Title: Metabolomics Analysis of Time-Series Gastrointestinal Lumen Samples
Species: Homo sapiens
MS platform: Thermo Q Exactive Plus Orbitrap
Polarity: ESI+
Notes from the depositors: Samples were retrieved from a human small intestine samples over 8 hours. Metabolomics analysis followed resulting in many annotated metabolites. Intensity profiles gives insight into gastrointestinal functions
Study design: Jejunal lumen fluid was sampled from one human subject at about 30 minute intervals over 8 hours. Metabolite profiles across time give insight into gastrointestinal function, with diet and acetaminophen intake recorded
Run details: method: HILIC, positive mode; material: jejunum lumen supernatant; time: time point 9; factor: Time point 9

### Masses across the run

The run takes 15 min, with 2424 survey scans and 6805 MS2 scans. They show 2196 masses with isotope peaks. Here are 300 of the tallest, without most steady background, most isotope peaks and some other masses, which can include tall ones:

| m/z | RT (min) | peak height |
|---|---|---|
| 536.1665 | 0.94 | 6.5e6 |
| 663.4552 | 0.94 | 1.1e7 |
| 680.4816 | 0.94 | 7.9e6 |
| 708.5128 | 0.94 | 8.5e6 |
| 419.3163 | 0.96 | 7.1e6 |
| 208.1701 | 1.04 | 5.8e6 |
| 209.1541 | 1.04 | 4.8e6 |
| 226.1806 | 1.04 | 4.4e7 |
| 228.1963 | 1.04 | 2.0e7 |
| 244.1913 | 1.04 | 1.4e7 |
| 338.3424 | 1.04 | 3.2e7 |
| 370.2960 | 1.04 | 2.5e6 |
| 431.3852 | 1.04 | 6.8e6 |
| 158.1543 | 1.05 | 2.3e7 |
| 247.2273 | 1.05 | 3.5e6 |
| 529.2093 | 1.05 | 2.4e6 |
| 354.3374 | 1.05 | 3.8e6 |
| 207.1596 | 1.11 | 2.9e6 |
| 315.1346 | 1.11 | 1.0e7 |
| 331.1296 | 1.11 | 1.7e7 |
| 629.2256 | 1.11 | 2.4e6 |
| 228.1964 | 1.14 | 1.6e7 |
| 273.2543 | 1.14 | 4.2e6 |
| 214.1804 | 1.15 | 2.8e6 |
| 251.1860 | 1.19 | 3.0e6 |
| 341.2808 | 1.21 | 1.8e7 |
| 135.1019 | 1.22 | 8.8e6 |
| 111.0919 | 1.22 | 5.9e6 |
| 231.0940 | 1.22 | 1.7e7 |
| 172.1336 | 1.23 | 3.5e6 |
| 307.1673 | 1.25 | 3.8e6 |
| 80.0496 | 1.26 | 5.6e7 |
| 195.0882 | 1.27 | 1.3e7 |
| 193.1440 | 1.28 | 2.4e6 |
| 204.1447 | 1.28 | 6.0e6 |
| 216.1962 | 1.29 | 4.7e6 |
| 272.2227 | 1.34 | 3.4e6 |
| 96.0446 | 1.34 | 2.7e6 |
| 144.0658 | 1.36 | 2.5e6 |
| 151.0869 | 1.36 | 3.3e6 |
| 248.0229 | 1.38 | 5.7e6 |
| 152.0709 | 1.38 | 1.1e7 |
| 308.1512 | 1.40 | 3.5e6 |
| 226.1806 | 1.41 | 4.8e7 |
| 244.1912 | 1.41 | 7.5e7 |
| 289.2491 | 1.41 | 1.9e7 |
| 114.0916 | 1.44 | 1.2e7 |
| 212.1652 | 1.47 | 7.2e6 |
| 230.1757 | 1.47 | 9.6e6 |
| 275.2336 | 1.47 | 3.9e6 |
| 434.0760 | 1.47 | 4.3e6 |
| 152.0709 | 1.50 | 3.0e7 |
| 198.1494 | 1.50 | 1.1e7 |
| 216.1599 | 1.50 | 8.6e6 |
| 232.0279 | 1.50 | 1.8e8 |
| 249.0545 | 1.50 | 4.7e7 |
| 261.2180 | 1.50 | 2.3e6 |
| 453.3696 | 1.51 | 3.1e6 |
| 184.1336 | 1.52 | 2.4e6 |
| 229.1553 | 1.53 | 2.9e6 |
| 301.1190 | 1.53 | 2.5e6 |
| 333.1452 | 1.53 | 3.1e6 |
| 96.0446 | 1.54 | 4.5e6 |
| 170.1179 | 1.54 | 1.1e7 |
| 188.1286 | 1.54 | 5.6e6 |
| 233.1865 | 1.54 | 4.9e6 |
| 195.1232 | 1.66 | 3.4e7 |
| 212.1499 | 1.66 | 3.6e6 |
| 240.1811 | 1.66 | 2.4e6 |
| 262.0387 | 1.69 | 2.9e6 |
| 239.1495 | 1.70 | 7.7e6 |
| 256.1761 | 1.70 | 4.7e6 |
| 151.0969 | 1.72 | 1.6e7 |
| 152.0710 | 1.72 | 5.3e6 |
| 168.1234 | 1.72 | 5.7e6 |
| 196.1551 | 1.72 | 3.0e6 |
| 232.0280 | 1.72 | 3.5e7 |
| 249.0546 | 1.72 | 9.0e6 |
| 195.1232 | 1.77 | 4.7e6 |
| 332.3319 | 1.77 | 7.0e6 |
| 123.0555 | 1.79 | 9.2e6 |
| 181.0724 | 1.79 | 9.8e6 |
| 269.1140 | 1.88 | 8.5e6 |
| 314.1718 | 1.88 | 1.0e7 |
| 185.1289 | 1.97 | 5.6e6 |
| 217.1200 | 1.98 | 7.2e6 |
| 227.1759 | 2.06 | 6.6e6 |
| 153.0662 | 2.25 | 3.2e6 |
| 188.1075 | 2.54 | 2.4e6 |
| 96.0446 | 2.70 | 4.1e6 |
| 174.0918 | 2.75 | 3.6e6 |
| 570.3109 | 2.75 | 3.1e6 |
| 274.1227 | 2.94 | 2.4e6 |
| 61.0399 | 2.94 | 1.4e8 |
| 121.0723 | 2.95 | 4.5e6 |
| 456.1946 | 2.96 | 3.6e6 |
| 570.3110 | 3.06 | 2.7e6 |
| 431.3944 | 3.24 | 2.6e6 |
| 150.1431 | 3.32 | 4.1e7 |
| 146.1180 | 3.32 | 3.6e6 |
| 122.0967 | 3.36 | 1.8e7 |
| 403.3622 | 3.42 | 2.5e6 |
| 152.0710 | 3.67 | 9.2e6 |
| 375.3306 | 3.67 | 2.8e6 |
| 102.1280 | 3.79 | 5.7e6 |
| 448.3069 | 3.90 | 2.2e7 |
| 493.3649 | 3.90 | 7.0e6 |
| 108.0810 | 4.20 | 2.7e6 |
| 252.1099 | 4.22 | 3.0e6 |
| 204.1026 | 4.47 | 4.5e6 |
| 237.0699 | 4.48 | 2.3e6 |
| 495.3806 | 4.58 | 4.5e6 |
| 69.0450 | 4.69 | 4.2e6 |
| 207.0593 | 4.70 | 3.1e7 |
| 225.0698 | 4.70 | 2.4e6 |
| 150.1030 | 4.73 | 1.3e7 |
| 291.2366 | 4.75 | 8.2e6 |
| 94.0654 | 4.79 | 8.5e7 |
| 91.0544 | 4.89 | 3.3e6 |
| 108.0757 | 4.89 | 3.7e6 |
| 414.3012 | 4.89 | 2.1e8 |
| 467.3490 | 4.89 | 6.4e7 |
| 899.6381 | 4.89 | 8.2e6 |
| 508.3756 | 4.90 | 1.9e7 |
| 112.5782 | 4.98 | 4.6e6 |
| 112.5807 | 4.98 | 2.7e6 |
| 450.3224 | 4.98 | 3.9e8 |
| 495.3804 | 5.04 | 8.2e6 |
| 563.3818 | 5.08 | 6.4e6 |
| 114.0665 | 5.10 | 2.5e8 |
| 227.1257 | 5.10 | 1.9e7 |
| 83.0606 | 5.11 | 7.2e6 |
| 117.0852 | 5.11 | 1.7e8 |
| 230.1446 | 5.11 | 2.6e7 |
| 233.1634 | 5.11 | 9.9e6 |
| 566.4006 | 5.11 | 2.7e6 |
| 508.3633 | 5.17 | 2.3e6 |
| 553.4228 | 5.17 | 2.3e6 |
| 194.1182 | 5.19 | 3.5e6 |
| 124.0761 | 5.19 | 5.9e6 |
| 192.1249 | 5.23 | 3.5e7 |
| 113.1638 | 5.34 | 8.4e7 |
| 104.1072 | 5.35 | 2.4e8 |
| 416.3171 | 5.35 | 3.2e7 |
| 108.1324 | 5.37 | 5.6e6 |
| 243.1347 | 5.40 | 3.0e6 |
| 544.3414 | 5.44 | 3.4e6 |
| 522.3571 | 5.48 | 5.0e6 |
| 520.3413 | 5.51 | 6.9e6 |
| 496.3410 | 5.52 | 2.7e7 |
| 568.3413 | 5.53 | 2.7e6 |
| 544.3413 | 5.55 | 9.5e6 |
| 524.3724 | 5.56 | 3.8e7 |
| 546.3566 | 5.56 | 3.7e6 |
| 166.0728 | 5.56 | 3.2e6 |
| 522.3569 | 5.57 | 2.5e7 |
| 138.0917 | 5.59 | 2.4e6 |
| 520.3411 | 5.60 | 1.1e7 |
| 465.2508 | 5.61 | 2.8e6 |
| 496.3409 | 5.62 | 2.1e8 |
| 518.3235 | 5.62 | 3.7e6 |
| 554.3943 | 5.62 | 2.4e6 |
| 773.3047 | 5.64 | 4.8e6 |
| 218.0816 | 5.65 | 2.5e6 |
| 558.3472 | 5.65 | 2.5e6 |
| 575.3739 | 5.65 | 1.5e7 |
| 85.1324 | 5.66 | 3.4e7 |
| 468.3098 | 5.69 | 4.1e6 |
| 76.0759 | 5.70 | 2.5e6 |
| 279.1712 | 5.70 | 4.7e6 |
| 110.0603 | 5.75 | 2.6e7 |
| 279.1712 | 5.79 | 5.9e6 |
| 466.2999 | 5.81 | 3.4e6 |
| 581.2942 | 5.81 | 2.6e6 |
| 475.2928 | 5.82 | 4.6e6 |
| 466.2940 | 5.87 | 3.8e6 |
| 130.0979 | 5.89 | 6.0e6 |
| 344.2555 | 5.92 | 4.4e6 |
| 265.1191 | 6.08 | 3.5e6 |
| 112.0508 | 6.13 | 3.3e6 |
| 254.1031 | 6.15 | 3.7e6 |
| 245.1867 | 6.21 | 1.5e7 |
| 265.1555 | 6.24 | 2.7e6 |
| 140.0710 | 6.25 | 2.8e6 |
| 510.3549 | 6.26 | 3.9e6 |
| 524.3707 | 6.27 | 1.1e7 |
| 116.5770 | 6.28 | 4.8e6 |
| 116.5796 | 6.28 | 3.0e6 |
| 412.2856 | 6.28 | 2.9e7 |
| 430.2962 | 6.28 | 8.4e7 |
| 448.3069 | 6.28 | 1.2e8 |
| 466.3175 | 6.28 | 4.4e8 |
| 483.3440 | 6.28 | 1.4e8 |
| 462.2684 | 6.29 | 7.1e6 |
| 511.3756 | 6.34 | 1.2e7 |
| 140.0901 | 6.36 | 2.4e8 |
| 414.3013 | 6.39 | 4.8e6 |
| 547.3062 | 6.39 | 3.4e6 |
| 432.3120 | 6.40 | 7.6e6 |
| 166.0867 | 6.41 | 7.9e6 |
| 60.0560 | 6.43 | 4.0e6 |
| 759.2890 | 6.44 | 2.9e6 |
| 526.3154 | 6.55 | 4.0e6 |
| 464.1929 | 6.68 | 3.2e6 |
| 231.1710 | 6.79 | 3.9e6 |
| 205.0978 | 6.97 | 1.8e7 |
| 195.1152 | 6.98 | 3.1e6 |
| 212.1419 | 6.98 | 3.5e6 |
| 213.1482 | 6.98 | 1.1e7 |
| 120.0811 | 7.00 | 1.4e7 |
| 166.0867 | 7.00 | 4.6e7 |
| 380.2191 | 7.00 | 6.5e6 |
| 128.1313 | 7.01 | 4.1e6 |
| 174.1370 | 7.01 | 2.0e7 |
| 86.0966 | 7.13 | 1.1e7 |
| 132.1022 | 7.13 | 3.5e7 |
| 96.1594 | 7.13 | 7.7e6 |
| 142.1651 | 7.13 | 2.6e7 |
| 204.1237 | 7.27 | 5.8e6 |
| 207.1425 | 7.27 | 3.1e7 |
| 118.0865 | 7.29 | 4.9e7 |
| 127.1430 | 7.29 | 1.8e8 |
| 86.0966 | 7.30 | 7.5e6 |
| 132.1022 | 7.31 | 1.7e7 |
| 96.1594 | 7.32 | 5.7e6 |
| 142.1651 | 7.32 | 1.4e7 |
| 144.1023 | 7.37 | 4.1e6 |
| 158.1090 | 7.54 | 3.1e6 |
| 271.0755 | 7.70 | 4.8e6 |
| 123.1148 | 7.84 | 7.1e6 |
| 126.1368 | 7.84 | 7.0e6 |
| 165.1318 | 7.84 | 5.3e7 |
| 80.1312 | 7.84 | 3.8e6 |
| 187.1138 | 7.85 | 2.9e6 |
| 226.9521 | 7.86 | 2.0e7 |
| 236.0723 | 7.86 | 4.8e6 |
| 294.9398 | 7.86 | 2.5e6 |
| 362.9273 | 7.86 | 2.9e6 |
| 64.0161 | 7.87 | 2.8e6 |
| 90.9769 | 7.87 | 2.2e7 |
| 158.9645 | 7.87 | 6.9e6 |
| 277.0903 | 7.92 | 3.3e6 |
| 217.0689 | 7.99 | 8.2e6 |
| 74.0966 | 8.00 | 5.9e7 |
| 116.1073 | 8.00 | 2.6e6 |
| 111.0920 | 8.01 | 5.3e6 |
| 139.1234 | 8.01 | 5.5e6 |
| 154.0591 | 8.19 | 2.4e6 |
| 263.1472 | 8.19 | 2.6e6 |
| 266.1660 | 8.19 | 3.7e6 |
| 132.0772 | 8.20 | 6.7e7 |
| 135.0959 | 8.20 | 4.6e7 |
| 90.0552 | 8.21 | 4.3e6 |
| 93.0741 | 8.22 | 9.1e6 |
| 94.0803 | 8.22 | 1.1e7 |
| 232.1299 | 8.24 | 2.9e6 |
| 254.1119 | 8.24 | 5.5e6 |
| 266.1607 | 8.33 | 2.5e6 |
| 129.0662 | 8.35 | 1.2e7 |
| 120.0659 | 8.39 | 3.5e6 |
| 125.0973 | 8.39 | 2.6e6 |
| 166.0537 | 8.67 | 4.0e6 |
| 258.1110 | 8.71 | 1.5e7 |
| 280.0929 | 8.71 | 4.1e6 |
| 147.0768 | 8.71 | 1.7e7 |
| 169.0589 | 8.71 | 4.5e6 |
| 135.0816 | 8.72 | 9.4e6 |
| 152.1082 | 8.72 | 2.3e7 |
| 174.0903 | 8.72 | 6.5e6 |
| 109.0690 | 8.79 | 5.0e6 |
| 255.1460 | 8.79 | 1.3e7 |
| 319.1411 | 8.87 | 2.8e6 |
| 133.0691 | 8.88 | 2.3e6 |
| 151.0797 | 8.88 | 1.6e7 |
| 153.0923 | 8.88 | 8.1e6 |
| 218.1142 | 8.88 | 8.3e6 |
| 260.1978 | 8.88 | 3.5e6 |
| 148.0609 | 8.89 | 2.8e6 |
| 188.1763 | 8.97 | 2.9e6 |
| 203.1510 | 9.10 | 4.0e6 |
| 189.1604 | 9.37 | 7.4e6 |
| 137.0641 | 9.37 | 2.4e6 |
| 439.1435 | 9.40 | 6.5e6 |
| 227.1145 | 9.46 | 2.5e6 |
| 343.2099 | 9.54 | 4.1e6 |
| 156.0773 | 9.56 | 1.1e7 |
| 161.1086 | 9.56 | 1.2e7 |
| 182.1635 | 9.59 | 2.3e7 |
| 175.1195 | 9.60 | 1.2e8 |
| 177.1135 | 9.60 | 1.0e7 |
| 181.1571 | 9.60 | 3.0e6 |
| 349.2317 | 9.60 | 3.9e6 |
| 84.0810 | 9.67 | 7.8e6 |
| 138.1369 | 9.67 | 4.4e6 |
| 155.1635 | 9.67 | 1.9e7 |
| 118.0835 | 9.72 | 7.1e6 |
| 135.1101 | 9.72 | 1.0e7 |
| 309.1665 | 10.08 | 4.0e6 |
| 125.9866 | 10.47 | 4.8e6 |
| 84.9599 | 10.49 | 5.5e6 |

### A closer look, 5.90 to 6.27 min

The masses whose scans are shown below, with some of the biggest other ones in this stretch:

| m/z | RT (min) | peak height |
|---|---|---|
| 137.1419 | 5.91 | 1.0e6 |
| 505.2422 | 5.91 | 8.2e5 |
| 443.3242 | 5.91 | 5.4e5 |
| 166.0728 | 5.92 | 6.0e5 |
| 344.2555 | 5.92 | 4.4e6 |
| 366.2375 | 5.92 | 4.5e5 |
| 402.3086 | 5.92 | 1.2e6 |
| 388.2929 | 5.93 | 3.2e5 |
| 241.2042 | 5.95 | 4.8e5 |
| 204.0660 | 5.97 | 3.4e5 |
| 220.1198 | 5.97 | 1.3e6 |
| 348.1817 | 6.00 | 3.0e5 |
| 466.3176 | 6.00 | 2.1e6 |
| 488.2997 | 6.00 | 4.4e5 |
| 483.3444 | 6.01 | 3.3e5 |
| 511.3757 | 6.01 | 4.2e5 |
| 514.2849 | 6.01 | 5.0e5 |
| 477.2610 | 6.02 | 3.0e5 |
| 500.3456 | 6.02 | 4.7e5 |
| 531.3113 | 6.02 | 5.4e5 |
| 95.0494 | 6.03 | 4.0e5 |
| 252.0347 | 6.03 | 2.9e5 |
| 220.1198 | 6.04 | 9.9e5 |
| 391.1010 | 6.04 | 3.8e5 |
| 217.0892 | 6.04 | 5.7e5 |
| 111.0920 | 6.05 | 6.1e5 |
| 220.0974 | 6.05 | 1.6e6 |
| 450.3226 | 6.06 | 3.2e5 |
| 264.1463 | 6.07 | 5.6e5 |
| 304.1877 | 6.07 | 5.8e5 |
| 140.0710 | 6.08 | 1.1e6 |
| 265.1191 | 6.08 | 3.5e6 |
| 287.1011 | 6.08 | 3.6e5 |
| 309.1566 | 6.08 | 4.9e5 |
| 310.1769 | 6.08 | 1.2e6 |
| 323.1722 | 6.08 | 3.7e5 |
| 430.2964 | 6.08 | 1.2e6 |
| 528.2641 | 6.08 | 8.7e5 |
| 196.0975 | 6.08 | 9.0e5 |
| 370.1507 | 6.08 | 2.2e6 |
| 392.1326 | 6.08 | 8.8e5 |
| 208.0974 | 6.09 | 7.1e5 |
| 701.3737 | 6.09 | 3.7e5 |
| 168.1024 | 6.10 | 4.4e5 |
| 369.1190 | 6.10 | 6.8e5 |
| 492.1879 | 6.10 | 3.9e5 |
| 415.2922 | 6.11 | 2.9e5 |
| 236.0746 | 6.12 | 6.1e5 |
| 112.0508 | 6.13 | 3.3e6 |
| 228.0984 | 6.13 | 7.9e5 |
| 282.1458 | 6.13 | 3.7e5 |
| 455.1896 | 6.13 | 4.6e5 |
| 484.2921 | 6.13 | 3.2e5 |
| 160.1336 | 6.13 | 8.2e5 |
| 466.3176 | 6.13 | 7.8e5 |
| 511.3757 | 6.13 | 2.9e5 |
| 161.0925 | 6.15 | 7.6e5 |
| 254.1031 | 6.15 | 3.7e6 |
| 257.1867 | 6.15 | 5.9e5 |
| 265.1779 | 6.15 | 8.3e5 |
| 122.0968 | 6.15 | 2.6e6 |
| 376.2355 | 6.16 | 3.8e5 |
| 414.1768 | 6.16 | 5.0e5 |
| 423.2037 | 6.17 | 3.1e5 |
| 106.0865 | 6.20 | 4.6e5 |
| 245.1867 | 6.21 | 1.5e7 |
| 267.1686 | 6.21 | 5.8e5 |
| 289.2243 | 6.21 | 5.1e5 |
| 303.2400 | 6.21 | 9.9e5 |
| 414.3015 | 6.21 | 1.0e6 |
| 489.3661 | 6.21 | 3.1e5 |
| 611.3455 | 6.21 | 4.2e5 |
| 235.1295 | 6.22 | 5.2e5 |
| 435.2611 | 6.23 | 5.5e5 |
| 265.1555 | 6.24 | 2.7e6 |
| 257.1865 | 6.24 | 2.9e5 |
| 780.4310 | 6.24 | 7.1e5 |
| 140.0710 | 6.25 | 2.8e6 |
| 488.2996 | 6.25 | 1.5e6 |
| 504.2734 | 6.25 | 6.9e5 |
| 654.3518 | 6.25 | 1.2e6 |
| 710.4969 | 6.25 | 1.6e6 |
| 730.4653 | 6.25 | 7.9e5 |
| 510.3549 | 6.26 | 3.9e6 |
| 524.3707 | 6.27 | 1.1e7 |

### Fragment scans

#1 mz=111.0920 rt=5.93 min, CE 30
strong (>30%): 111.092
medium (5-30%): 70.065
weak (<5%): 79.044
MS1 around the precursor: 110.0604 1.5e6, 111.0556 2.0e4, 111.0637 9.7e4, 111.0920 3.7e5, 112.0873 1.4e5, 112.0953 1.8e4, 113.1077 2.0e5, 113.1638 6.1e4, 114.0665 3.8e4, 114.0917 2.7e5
Ion formula C6H11N2+; adduct and structure open. This scan alone may not settle the call.
Assigned peaks: m/z 70.065 C4H8N+ loss of C2H3N | m/z 111.092 C6H11N2+ (precursor)

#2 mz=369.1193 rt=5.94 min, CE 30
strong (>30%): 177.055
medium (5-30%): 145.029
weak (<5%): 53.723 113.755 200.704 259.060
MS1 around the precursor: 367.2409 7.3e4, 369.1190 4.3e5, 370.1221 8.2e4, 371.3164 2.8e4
Likely 3-O-Feruloylquinic acid, COc1cc(C=CC(=O)OC2CC(O)(C(=O)O)CC(O)C2O)ccc1O or a close isomer (C17H20O9, [M+H]+).
Assigned peaks: m/z 145.029 C9H5O2+ | m/z 177.055 C10H9O3+ loss of C7H12O6
Ranked candidates for C17H20O9 [M+H]+: 3-O-Feruloylquinic acid, COc1cc(C=CC(=O)OC2CC(O)(C(=O)O)CC(O)C2O)ccc1O 0.21 | none of these 0.79

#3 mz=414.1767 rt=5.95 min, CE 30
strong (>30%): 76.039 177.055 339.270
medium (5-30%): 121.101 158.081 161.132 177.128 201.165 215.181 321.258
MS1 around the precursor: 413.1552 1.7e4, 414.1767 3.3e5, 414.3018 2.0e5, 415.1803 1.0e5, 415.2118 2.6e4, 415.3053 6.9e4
Tentative composition C19H28NO9+. This scan alone may not settle the call.
Assigned peaks: m/z 121.101 C9H13+ | m/z 158.081 C7H12NO3+ | m/z 161.132 C12H17+ | m/z 177.055 C10H9O3+ | m/z 177.128 C12H17O+ | m/z 201.165 C15H21+ | m/z 215.181 C16H23+ loss of C3H5NO9

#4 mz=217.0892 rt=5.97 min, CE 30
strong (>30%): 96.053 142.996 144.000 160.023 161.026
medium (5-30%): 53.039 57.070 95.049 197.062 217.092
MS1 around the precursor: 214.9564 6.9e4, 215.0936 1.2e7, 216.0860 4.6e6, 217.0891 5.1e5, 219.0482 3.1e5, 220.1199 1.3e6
Likely magnesium adduct ion: MgC4H16N3O4Na+.

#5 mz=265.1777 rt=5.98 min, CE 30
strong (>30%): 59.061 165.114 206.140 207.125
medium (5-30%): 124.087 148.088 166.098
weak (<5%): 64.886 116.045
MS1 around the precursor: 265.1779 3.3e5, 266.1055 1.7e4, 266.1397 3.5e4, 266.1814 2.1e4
Tentative composition C12H21N6O+. This ion alone may not settle the call.
Assigned peaks: m/z 59.061 C2H7N2+ | m/z 124.087 C6H10N3+ loss of C6H11N3O | m/z 148.088 C8H10N3+ loss of C4H11N3O | m/z 165.114 C8H13N4+ loss of C4H8N2O | m/z 166.098 C8H12N3O+ loss of C4H9N3 | m/z 206.140 C10H16N5+ loss of C2H5NO | m/z 207.125 C10H15N4O+ loss of C2H6N2

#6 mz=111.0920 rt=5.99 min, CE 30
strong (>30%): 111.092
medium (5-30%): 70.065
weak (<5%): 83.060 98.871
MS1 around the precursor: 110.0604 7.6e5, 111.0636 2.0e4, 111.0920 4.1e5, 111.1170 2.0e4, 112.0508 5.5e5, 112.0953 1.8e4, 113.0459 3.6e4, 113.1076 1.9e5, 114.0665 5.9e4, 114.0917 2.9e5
Ion formula C6H11N2+; adduct and structure open.
Assigned peaks: m/z 70.065 C4H8N+ loss of C2H3N | m/z 83.060 C4H7N2+ loss of C2H4 | m/z 111.092 C6H11N2+ (precursor)

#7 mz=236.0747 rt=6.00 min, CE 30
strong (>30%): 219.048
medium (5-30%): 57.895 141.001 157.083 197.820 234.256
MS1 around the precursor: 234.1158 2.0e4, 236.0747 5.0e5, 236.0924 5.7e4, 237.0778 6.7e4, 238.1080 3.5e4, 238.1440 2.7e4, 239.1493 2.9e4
Ion formula C12H14NO2S+; adduct and structure open.
Assigned peaks: m/z 141.001 C6H5O2S+ loss of C6H9N | m/z 219.048 C12H11O2S+ loss of NH3

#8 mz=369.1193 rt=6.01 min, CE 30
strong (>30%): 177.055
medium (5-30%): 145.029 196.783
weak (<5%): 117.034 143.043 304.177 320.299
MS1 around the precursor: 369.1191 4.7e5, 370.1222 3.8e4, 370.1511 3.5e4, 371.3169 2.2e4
C17H21O9+ fits the precursor's mass; [M+H]+ of C17H20O9. Structure not assigned.
Assigned peaks: m/z 145.029 C9H5O2+ | m/z 177.055 C10H9O3+ loss of C7H12O6

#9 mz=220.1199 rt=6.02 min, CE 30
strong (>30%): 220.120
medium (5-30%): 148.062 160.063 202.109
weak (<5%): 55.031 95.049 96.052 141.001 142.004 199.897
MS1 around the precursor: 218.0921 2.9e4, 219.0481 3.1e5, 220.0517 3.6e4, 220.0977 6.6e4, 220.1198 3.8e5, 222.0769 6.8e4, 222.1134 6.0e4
Likely Zeatin, CC(=CCNc1nc[nH]c2ncnc1-2)CO or a close isomer (C10H13N5O, [M+H]+).
Assigned peaks: m/z 95.049 C6H7O+ loss of C4H7N5 | m/z 148.062 C6H6N5+ loss of C4H8O | m/z 160.063 C7H6N5+ loss of C3H8O | m/z 202.109 C10H12N5+ loss of H2O | m/z 220.120 C10H14N5O+ (precursor)
Ranked candidates for C10H13N5O [M+H]+: Zeatin, CC(=CCNc1nc[nH]c2ncnc1-2)CO 0.28 | none of these 0.72

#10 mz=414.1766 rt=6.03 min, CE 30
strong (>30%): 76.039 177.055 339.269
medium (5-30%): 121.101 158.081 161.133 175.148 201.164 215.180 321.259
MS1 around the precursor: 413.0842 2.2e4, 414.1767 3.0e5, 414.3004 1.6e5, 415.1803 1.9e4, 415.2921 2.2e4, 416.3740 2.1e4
Tentative composition C19H28NO9+. This scan alone may not settle the call.
Assigned peaks: m/z 121.101 C9H13+ | m/z 158.081 C7H12NO3+ | m/z 161.133 C12H17+ | m/z 175.148 C13H19+ | m/z 177.055 C10H9O3+ | m/z 201.164 C15H21+ | m/z 215.180 C16H23+ loss of C3H5NO9

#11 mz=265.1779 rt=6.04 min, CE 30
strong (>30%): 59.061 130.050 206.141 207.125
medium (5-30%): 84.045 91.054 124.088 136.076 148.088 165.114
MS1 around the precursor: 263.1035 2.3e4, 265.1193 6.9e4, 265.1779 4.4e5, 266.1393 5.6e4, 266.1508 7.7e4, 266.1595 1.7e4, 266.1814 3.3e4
Ion formula C12H21N6O+; adduct and structure open. This ion alone may not settle the call.
Assigned peaks: m/z 59.061 C2H7N2+ | m/z 84.045 C4H6NO+ loss of C8H15N5 | m/z 91.054 C7H7+ loss of C5H14N6O | m/z 124.088 C6H10N3+ loss of C6H11N3O | m/z 136.076 C8H10NO+ loss of C4H11N5 | m/z 148.088 C8H10N3+ loss of C4H11N3O | m/z 165.114 C8H13N4+ loss of C4H8N2O | m/z 206.141 C10H16N5+ loss of C2H5NO | m/z 207.125 C10H15N4O+ loss of C2H6N2

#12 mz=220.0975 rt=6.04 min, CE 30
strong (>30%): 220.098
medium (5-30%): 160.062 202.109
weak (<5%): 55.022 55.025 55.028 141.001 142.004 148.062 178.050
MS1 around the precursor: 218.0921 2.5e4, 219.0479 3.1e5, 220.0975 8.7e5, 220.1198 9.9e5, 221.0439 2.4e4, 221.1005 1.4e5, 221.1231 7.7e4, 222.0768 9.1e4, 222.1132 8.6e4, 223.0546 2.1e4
No annotation. The spectrum may be mixed.

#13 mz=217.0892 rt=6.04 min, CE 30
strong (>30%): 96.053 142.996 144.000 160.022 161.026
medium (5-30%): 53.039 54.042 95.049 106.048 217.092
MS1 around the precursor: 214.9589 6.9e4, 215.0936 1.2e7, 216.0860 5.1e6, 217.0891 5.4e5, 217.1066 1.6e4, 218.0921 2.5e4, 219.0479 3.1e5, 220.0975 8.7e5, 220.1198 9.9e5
Likely magnesium adduct ion: MgC4H16N3O4Na+.

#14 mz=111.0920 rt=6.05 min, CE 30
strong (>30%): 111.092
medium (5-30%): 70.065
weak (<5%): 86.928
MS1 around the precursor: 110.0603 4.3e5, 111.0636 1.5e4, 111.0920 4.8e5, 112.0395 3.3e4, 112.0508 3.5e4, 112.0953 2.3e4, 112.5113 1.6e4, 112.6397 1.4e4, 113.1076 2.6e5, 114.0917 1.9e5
Ion formula C6H11N2+; adduct and structure open. This scan alone may not settle the call.
Assigned peaks: m/z 70.065 C4H8N+ loss of C2H3N | m/z 111.092 C6H11N2+ (precursor)

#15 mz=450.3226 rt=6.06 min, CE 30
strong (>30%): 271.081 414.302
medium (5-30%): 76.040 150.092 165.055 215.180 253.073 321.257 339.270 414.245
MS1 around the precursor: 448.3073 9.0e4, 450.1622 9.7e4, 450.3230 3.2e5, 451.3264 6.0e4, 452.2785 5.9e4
glycodeoxycholic acid, CC(CCC(=O)NCC(=O)O)C1CCC2C3CCC4CC(O)CCC4(C)C3CC(O)C12C or a close isomer (C26H43NO5, [M+H]+).
Assigned peaks: m/z 76.040 C2H6NO2+ | m/z 150.092 C9H12NO+ | m/z 165.055 C9H9O3+ | m/z 215.180 C16H23+ | m/z 339.270 C24H35O+ | m/z 414.302 C26H40NO3+ loss of 2 H2O
Ranked candidates for C26H43NO5 [M+H]+: glycodeoxycholic acid, CC(CCC(=O)NCC(=O)O)C1CCC2C3CCC4CC(O)CCC4(C)C3CC(O)C12C 0.38 | Glycoursodeoxycholic acid, CC(CCC(=O)NCC(=O)O)C1CCC2C3C(O)CC4CC(O)CCC4(C)C3CCC12C 0.04 | none of these 0.58

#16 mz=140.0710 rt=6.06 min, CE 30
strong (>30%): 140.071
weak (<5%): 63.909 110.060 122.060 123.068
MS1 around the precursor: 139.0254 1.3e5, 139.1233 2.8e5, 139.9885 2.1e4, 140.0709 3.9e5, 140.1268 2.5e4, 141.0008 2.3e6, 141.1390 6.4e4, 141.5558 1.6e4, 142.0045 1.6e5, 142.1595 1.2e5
C7H10NO2+; most likely C7H9NO2 as [M+H]+. No structure assigned.
Assigned peaks: m/z 110.060 C6H8NO+ loss of CH2O | m/z 122.060 C7H8NO+ loss of H2O | m/z 123.068 C7H9NO+• | m/z 140.071 C7H10NO2+ (precursor)

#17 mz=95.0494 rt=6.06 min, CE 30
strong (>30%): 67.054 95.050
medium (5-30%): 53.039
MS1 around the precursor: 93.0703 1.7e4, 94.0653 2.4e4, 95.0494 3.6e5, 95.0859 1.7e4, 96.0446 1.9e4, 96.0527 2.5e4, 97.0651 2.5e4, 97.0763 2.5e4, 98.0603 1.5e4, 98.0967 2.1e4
C6H7O+; most likely C6H6O as [M+H]+. No structure assigned.
Assigned peaks: m/z 53.039 C4H5+ loss of C2H2O | m/z 67.054 C5H7+ loss of CO | m/z 95.050 C6H7O+ (precursor)
Ranked candidates for C6H6O [M+H]+: Phenol, Oc1ccccc1 0.41 | bicyclo[2.2.0]hex-5-en-2-one, O=C1CC2C=CC12 0.04 | none of these 0.55

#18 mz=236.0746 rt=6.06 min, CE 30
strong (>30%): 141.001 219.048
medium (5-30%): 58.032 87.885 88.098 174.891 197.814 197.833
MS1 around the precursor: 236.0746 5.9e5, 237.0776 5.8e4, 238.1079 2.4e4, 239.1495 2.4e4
[M+NH4]+ of C12H10O2S, probably Diphenylsulfone, O=S(=O)(c1ccccc1)c1ccccc1. This scan alone may not settle the call.
Assigned peaks: m/z 141.001 C6H5O2S+ (piece *S(=O)(=O)c1ccccc1) | m/z 219.048 C12H11O2S+ loss of NH3
Ranked candidates for C12H10O2S [M+NH4]+: Diphenylsulfone, O=S(=O)(c1ccccc1)c1ccccc1 0.89 | none of these 0.11

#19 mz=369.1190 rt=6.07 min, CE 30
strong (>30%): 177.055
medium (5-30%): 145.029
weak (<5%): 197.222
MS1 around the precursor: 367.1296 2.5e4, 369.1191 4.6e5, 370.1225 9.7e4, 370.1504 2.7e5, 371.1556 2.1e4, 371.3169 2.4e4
Likely 3-O-Feruloylquinic acid, COc1cc(C=CC(=O)OC2CC(O)(C(=O)O)CC(O)C2O)ccc1O or a close isomer (C17H20O9, [M+H]+).
Assigned peaks: m/z 145.029 C9H5O2+ | m/z 177.055 C10H9O3+ loss of C7H12O6
Ranked candidates for C17H20O9 [M+H]+: 3-O-Feruloylquinic acid, COc1cc(C=CC(=O)OC2CC(O)(C(=O)O)CC(O)C2O)ccc1O 0.48 | COc1cc(C=CC(=O)OC2CC(O)(OC=O)CC(O)C2O)ccc1O 0.05 | 4-Feruloylquinic acid, COc1cc(C=CC(=O)OC2C(O)CC(O)(C(=O)O)CC2O)ccc1O 0.05 | COc1ccc(C=CC(=O)OC2CC(O)(C(=O)O)CC(O)C2O)cc1O 0.04 | COC(=O)C1OCC(OC(=O)C=Cc2ccc(O)c(OC)c2)C(O)C1O 0.03 | none of these 0.35

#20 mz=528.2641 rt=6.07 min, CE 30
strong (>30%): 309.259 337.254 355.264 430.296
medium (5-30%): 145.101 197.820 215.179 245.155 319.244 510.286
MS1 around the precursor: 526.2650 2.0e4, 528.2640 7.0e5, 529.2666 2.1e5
C26H42NO8S+; most likely C26H41NO8S as [M+H]+. No structure assigned. Class: Steroids and steroid derivatives.
Assigned peaks: m/z 145.101 C11H13+ | m/z 245.155 C16H21O2+ | m/z 309.259 C23H33+ | m/z 319.244 C24H31+ | m/z 337.254 C24H33O+ | m/z 355.264 C24H35O2+ loss of C2H7NO6S | m/z 430.296 C26H40NO4+ loss of H2O4S
Ranked candidates for C26H41NO8S [M+H]+: CC(CCC(=O)NCC(=O)O)C1CCC2C3CCC4CC(OS(=O)(=O)O)CCC4(C)C3CC(=O)C12C (in silico) 0.12 | none of these 0.88

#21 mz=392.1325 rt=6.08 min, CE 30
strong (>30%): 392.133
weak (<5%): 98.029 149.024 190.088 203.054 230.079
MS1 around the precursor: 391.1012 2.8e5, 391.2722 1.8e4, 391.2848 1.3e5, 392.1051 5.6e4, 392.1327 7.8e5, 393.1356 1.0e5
C17H23NNaO8+; most likely C17H23NO8 as [M+Na]+. No structure assigned.
Assigned peaks: m/z 149.024 C8H5O3+ | m/z 190.088 C11H12NO2+ | m/z 203.054 C6H12NaO6+ loss of C11H11NO2 | m/z 230.079 C11H13NNaO3+ loss of C6H10O5 | m/z 392.133 C17H23NNaO8+ (precursor)

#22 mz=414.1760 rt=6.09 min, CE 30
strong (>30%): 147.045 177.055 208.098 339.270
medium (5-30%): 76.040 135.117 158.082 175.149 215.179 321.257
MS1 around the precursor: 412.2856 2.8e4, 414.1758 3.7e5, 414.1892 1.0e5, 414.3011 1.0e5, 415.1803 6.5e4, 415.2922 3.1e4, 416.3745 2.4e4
Tentative composition C19H28NO9+. This scan alone may not settle the call.
Assigned peaks: m/z 135.117 C10H15+ | m/z 147.045 C9H7O2+ | m/z 158.082 C7H12NO3+ | m/z 175.149 C13H19+ | m/z 177.055 C10H9O3+ | m/z 208.098 C11H14NO3+ | m/z 215.179 C16H23+ loss of C3H5NO9

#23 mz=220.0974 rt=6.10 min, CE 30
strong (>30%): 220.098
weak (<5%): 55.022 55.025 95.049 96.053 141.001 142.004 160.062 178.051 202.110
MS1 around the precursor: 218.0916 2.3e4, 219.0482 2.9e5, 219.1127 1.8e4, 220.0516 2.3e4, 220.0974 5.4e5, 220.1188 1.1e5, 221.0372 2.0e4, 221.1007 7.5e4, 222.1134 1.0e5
Tentative composition C12H14NO3+.

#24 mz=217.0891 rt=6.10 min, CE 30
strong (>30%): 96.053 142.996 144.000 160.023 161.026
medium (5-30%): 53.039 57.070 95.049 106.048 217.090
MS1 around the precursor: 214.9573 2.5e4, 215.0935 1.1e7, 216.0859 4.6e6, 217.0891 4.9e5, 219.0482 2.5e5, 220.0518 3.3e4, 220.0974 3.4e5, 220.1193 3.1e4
Likely magnesium adduct ion: MgC4H16N3O4Na+.

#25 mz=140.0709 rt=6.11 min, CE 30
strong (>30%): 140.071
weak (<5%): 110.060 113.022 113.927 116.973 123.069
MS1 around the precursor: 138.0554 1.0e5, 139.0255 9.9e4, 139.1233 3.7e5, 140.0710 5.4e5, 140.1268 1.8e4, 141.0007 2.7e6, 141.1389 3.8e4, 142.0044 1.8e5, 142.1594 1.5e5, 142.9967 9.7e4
C7H10NO2+; most likely C7H9NO2 as [M+H]+. No structure assigned.
Assigned peaks: m/z 110.060 C6H8NO+ loss of CH2O | m/z 123.069 C7H9NO+• | m/z 140.071 C7H10NO2+ (precursor)

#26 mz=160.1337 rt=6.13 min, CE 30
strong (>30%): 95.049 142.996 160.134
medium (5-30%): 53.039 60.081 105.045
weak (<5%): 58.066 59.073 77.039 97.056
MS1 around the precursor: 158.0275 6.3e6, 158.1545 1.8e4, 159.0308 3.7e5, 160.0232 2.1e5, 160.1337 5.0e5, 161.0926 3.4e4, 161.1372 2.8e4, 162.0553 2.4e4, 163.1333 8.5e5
Ion formula C8H18NO2+; adduct and structure open.

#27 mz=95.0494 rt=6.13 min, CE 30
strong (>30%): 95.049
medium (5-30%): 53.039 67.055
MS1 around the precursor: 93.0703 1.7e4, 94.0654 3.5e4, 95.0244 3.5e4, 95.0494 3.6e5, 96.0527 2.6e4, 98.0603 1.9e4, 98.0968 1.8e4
C6H7O+; most likely C6H6O as [M+H]+. No structure assigned.
Assigned peaks: m/z 53.039 C4H5+ loss of C2H2O | m/z 67.055 C5H7+ loss of CO | m/z 95.049 C6H7O+ (precursor)
Ranked candidates for C6H6O [M+H]+: Phenol, Oc1ccccc1 0.41 | bicyclo[2.2.0]hex-5-en-2-one, O=C1CC2C=CC12 0.04 | none of these 0.55

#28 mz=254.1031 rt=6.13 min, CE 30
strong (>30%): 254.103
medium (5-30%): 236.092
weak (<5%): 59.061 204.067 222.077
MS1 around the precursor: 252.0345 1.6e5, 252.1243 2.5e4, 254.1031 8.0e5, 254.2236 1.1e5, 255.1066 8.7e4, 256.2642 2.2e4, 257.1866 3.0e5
C12H16NO5+; most likely C12H15NO5 as [M+H]+. No structure assigned.
Assigned peaks: m/z 204.067 C11H10NO3+ | m/z 222.077 C11H12NO4+ loss of CH4O | m/z 236.092 C12H14NO4+ loss of H2O | m/z 254.103 C12H16NO5+ (precursor)

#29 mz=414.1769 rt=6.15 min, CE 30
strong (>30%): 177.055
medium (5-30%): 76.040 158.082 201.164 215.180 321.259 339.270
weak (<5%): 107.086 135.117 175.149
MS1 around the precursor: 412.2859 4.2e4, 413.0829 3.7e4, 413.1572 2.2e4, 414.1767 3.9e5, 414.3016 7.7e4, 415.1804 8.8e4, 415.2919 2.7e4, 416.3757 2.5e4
Tentative composition C19H28NO9+. This scan alone may not settle the call.
Assigned peaks: m/z 107.086 C8H11+ | m/z 158.082 C7H12NO3+ | m/z 177.055 C10H9O3+ | m/z 201.164 C15H21+ | m/z 215.180 C16H23+ loss of C3H5NO9

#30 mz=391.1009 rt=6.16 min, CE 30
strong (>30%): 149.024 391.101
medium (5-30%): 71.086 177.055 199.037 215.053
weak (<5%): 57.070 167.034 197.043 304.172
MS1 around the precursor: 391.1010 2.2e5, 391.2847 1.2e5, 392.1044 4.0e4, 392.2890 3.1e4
This mass peaks at the same time as that of scan 2, and together they fit one molecule, C17H20O9, as [M+H]+ there and [M+Na]+ here. [M+Na]+ of C17H20O9, probably 3-O-Feruloylquinic acid, COc1cc(C=CC(=O)OC2CC(O)(C(=O)O)CC(O)C2O)ccc1O. Class: Organooxygen compounds.
Assigned peaks: m/z 57.070 C4H9+ | m/z 71.086 C5H11+ | m/z 149.024 C8H5O3+ | m/z 167.034 C8H7O4+ | m/z 177.055 C10H9O3+ feruloyl acylium | m/z 197.043 C7H10NaO5+ loss of C10H10O4 | m/z 199.037 C10H8NaO3+ loss of C7H12O6 | m/z 215.053 C7H12NaO6+ loss of C10H8O3 | m/z 391.101 C17H20NaO9+ (precursor)
Ranked candidates for C17H20O9 [M+Na]+: 3-O-Feruloylquinic acid, COc1cc(C=CC(=O)OC2CC(O)(C(=O)O)CC(O)C2O)ccc1O 0.71 | 4-Feruloylquinic acid, COc1cc(C=CC(=O)OC2C(O)CC(O)(C(=O)O)CC2O)ccc1O 0.12 | COc1ccc(C=CC(=O)OC2C(O)CC(O)(C(=O)O)CC2O)cc1O 0.03 | none of these 0.14

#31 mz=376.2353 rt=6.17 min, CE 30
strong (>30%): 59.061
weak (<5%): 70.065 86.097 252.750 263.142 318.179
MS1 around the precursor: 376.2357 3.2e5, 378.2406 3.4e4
Small ions: 59.061 C2H7N2+. Ranked ion formulas (unconfirmed): C19H30N5O3+ 0.47.

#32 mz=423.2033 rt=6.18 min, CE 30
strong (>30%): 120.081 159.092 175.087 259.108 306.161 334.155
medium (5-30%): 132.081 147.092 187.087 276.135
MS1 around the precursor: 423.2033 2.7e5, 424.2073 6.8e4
Likely Phe-Trp-Ala, CC(NC(=O)C(Cc1c[nH]c2ccccc12)NC(=O)C(N)Cc1ccccc1)C(=O)O or a close isomer (C23H26N4O4, [M+H]+).
Assigned peaks: m/z 120.081 C8H10N+ | m/z 132.081 C9H10N+ | m/z 147.092 C9H11N2+ | m/z 159.092 C10H11N2+ | m/z 175.087 C10H11N2O+ | m/z 187.087 C11H11N2O+ | m/z 259.108 C14H15N2O3+ loss of C9H12N2O | m/z 276.135 C14H18N3O3+ loss of C9H9NO | m/z 306.161 C19H20N3O+ loss of C4H7NO3 | m/z 334.155 C20H20N3O2+ loss of C3H7NO2

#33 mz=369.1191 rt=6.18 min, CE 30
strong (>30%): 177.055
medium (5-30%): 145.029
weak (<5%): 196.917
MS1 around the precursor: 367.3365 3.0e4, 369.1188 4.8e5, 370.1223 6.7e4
Likely 3-O-Feruloylquinic acid, COc1cc(C=CC(=O)OC2CC(O)(C(=O)O)CC(O)C2O)ccc1O or a close isomer (C17H20O9, [M+H]+).
Assigned peaks: m/z 145.029 C9H5O2+ | m/z 177.055 C10H9O3+ loss of C7H12O6
Ranked candidates for C17H20O9 [M+H]+: 3-O-Feruloylquinic acid, COc1cc(C=CC(=O)OC2CC(O)(C(=O)O)CC(O)C2O)ccc1O 0.21 | none of these 0.79

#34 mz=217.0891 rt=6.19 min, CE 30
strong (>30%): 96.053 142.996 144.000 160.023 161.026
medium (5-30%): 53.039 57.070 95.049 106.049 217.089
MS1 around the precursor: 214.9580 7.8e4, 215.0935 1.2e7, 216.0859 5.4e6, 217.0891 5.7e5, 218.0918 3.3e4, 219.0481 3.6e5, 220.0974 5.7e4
Likely magnesium adduct ion: MgC4H16N3O4Na+.

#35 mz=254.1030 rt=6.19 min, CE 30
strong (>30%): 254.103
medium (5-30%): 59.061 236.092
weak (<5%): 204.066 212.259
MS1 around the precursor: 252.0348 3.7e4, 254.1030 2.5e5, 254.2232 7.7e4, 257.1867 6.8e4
Tentative composition C12H16NO5+.
Assigned peaks: m/z 204.066 C11H10NO3+ | m/z 236.092 C12H14NO4+ loss of H2O | m/z 254.103 C12H16NO5+ (precursor)

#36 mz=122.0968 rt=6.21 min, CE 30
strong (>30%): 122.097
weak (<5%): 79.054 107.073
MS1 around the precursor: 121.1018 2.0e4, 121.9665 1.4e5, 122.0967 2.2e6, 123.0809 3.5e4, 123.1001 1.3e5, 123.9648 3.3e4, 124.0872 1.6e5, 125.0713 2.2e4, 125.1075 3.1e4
C8H12N+; most likely C8H11N as [M+H]+. No structure assigned. This scan alone may not settle the call.
Assigned peaks: m/z 79.054 C6H7+ loss of C2H5N | m/z 107.073 C7H9N+• | m/z 122.097 C8H12N+ (precursor)
Ranked candidates for C8H11N [M+H]+: 2,4,6-Trimethylpyridine, Cc1cc(C)nc(C)c1 0.35 | none of these 0.65

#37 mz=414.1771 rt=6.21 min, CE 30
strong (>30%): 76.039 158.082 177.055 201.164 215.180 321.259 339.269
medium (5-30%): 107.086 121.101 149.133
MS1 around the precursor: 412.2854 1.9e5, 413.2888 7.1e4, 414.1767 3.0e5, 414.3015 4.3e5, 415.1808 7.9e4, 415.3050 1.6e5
Tentative composition C19H28NO9+. This scan alone may not settle the call. The spectrum may be mixed.
Assigned peaks: m/z 107.086 C8H11+ | m/z 121.101 C9H13+ | m/z 149.133 C11H17+ | m/z 158.082 C7H12NO3+ | m/z 177.055 C10H9O3+ | m/z 201.164 C15H21+ | m/z 215.180 C16H23+ loss of C3H5NO9

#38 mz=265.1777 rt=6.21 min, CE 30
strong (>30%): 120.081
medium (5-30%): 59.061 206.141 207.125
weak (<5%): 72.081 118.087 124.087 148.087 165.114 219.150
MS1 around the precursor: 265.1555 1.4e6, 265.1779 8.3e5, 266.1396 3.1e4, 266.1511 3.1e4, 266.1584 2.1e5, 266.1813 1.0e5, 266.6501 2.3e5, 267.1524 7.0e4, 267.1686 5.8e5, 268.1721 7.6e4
Tentative composition C12H21N6O+. This ion alone may not settle the call. The spectrum may be mixed.
Assigned peaks: m/z 59.061 C2H7N2+ | m/z 120.081 C8H10N+ loss of C4H11N5O | m/z 165.114 C8H13N4+ loss of C4H8N2O | m/z 206.141 C10H16N5+ loss of C2H5NO | m/z 207.125 C10H15N4O+ loss of C2H6N2

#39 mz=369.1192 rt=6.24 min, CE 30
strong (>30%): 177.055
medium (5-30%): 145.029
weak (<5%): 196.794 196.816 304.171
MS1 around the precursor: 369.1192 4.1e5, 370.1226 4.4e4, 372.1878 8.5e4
Likely 3-O-Feruloylquinic acid, COc1cc(C=CC(=O)OC2CC(O)(C(=O)O)CC(O)C2O)ccc1O or a close isomer (C17H20O9, [M+H]+).
Assigned peaks: m/z 145.029 C9H5O2+ | m/z 177.055 C10H9O3+ loss of C7H12O6
Ranked candidates for C17H20O9 [M+H]+: 3-O-Feruloylquinic acid, COc1cc(C=CC(=O)OC2CC(O)(C(=O)O)CC(O)C2O)ccc1O 0.21 | none of these 0.79

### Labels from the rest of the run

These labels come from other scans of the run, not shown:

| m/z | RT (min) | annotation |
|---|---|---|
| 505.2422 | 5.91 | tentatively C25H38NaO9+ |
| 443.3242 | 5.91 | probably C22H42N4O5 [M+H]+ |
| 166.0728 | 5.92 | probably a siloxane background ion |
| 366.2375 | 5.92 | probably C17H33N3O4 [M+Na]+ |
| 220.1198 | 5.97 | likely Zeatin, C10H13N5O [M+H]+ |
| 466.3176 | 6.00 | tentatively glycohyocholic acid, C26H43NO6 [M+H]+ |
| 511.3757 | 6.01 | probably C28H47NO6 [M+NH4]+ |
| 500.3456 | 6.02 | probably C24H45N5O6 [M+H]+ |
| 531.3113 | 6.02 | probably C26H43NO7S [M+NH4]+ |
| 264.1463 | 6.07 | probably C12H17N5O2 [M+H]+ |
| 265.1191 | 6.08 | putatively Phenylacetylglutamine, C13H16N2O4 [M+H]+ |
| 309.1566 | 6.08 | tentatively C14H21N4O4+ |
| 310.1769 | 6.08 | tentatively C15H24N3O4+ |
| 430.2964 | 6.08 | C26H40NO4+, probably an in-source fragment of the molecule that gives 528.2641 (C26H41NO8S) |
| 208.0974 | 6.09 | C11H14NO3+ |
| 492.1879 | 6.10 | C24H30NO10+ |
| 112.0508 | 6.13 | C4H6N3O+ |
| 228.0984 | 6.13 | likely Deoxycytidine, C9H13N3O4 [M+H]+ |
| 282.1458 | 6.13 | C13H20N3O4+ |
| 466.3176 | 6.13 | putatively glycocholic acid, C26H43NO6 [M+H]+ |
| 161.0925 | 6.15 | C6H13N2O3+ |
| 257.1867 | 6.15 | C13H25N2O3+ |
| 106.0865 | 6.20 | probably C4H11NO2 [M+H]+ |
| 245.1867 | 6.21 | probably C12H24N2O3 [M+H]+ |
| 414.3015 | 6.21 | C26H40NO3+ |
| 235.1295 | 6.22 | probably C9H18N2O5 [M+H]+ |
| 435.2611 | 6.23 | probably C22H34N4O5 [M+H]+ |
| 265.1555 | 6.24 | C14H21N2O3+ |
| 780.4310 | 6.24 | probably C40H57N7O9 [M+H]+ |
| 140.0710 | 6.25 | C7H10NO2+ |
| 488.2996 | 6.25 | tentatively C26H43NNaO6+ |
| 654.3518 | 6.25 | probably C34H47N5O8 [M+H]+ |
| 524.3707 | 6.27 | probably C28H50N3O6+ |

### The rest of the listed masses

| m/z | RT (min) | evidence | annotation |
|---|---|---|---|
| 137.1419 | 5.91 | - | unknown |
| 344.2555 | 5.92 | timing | probably [M+H]+ of the molecule that gives 366.2375 (C17H33N3O4) |
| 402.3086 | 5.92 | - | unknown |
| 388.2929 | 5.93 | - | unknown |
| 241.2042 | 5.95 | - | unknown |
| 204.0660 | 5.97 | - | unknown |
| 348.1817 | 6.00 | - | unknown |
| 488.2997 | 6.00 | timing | probably [M+Na]+ of the molecule that gives 466.3176 (tentatively glycohyocholic acid) |
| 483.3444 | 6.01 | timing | probably [M+NH4]+ of the molecule that gives 466.3176 (tentatively glycohyocholic acid) |
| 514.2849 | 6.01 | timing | probably [M+H]+ of the molecule that gives 531.3113 (C26H43NO7S) |
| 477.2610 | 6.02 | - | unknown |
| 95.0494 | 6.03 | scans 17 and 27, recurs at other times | probably C6H6O [M+H]+ (perhaps background, or a peak's tail) |
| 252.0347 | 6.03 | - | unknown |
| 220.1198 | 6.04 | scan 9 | likely Zeatin or an isomer, C10H13N5O [M+H]+ |
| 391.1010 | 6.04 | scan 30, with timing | probably [M+Na]+ of the molecule that gives 369.1190 (likely 3-O-Feruloylquinic acid or an isomer) |
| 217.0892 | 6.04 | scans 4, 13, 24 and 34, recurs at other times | probably a magnesium adduct ion (perhaps background, or a peak's tail) |
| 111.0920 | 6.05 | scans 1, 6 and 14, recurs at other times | probably C6H11N2+ (perhaps background, or a peak's tail) |
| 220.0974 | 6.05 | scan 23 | tentatively C12H14NO3+ |
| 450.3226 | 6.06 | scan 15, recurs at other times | glycodeoxycholic acid or an isomer, C26H43NO5 [M+H]+ (perhaps background, or a peak's tail) |
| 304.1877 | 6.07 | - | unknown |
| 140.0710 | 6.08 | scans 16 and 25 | probably C7H9NO2 [M+H]+ |
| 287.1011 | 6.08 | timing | probably [M+Na]+ of the molecule that gives 265.1191 (putatively Phenylacetylglutamine) |
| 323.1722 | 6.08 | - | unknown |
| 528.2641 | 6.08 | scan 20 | probably C26H41NO8S [M+H]+ |
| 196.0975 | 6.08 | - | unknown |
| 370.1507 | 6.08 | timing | probably [M+H]+ of the molecule that gives 392.1326 (C17H23NO8) |
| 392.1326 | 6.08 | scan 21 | probably C17H23NO8 [M+Na]+ |
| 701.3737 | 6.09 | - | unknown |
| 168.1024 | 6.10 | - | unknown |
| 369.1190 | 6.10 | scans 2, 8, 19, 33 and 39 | likely 3-O-Feruloylquinic acid or an isomer, C17H20O9 [M+H]+ |
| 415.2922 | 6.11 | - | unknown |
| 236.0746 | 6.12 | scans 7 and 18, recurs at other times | likely Diphenylsulfone, C12H10O2S [M+NH4]+, usually a lab contaminant (perhaps background, or a peak's tail) |
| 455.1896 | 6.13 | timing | probably [2M+H]+ of the molecule that gives 228.0984 (likely Deoxycytidine) |
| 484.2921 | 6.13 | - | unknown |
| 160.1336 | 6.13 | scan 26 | probably C8H18NO2+ |
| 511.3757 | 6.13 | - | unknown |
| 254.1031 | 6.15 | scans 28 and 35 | probably C12H15NO5 [M+H]+ |
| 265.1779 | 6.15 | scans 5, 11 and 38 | tentatively C12H21N6O+ |
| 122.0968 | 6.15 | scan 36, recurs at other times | probably C8H11N [M+H]+ (perhaps background, or a peak's tail) |
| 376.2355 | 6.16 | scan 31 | unknown |
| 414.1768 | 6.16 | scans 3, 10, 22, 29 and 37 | tentatively C19H28NO9+ |
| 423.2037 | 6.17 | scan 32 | likely Phe-Trp-Ala or an isomer, C23H26N4O4 [M+H]+ |
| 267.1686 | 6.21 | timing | probably [M+Na]+ of the molecule that gives 245.1867 (C12H24N2O3) |
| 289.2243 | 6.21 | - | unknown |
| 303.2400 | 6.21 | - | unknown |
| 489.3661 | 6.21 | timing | probably [2M+H]+ of the molecule that gives 245.1867 (C12H24N2O3) |
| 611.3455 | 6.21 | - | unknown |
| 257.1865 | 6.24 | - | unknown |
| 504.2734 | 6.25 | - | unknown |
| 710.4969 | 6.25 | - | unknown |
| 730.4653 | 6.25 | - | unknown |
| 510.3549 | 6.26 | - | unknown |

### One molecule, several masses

- At 5.92 min, 2 masses probably come from one molecule, C17H33N3O4: 366.2375 [M+Na]+ and 344.2555 [M+H]+.
- At 6.00 min, 3 masses probably come from one molecule, tentatively glycohyocholic acid (C26H43NO6): 466.3176 [M+H]+, 488.2997 [M+Na]+ and 483.3444 [M+NH4]+.
- At 6.02 min, 2 masses probably come from one molecule, C26H43NO7S: 531.3113 [M+NH4]+ and 514.2849 [M+H]+.
- At 6.08 min, 2 masses probably come from one molecule, putatively Phenylacetylglutamine (C13H16N2O4): 265.1191 [M+H]+ and 287.1011 [M+Na]+.
- At 6.08 min, 2 masses probably come from one molecule, C26H41NO8S: 528.2641 [M+H]+ and 430.2964 fragment.
- At 6.08 min, 2 masses probably come from one molecule, C17H23NO8: 392.1326 [M+Na]+ and 370.1507 [M+H]+.
- At 6.10 min, 2 masses probably come from one molecule, likely 3-O-Feruloylquinic acid or an isomer (C17H20O9): 369.1190 [M+H]+ and 391.1010 [M+Na]+.
- At 6.13 min, 2 masses probably come from one molecule, likely Deoxycytidine (C9H13N3O4): 228.0984 [M+H]+ and 455.1896 [2M+H]+.
- At 6.21 min, 3 masses probably come from one molecule, C12H24N2O3: 245.1867 [M+H]+, 267.1686 [M+Na]+ and 489.3661 [2M+H]+.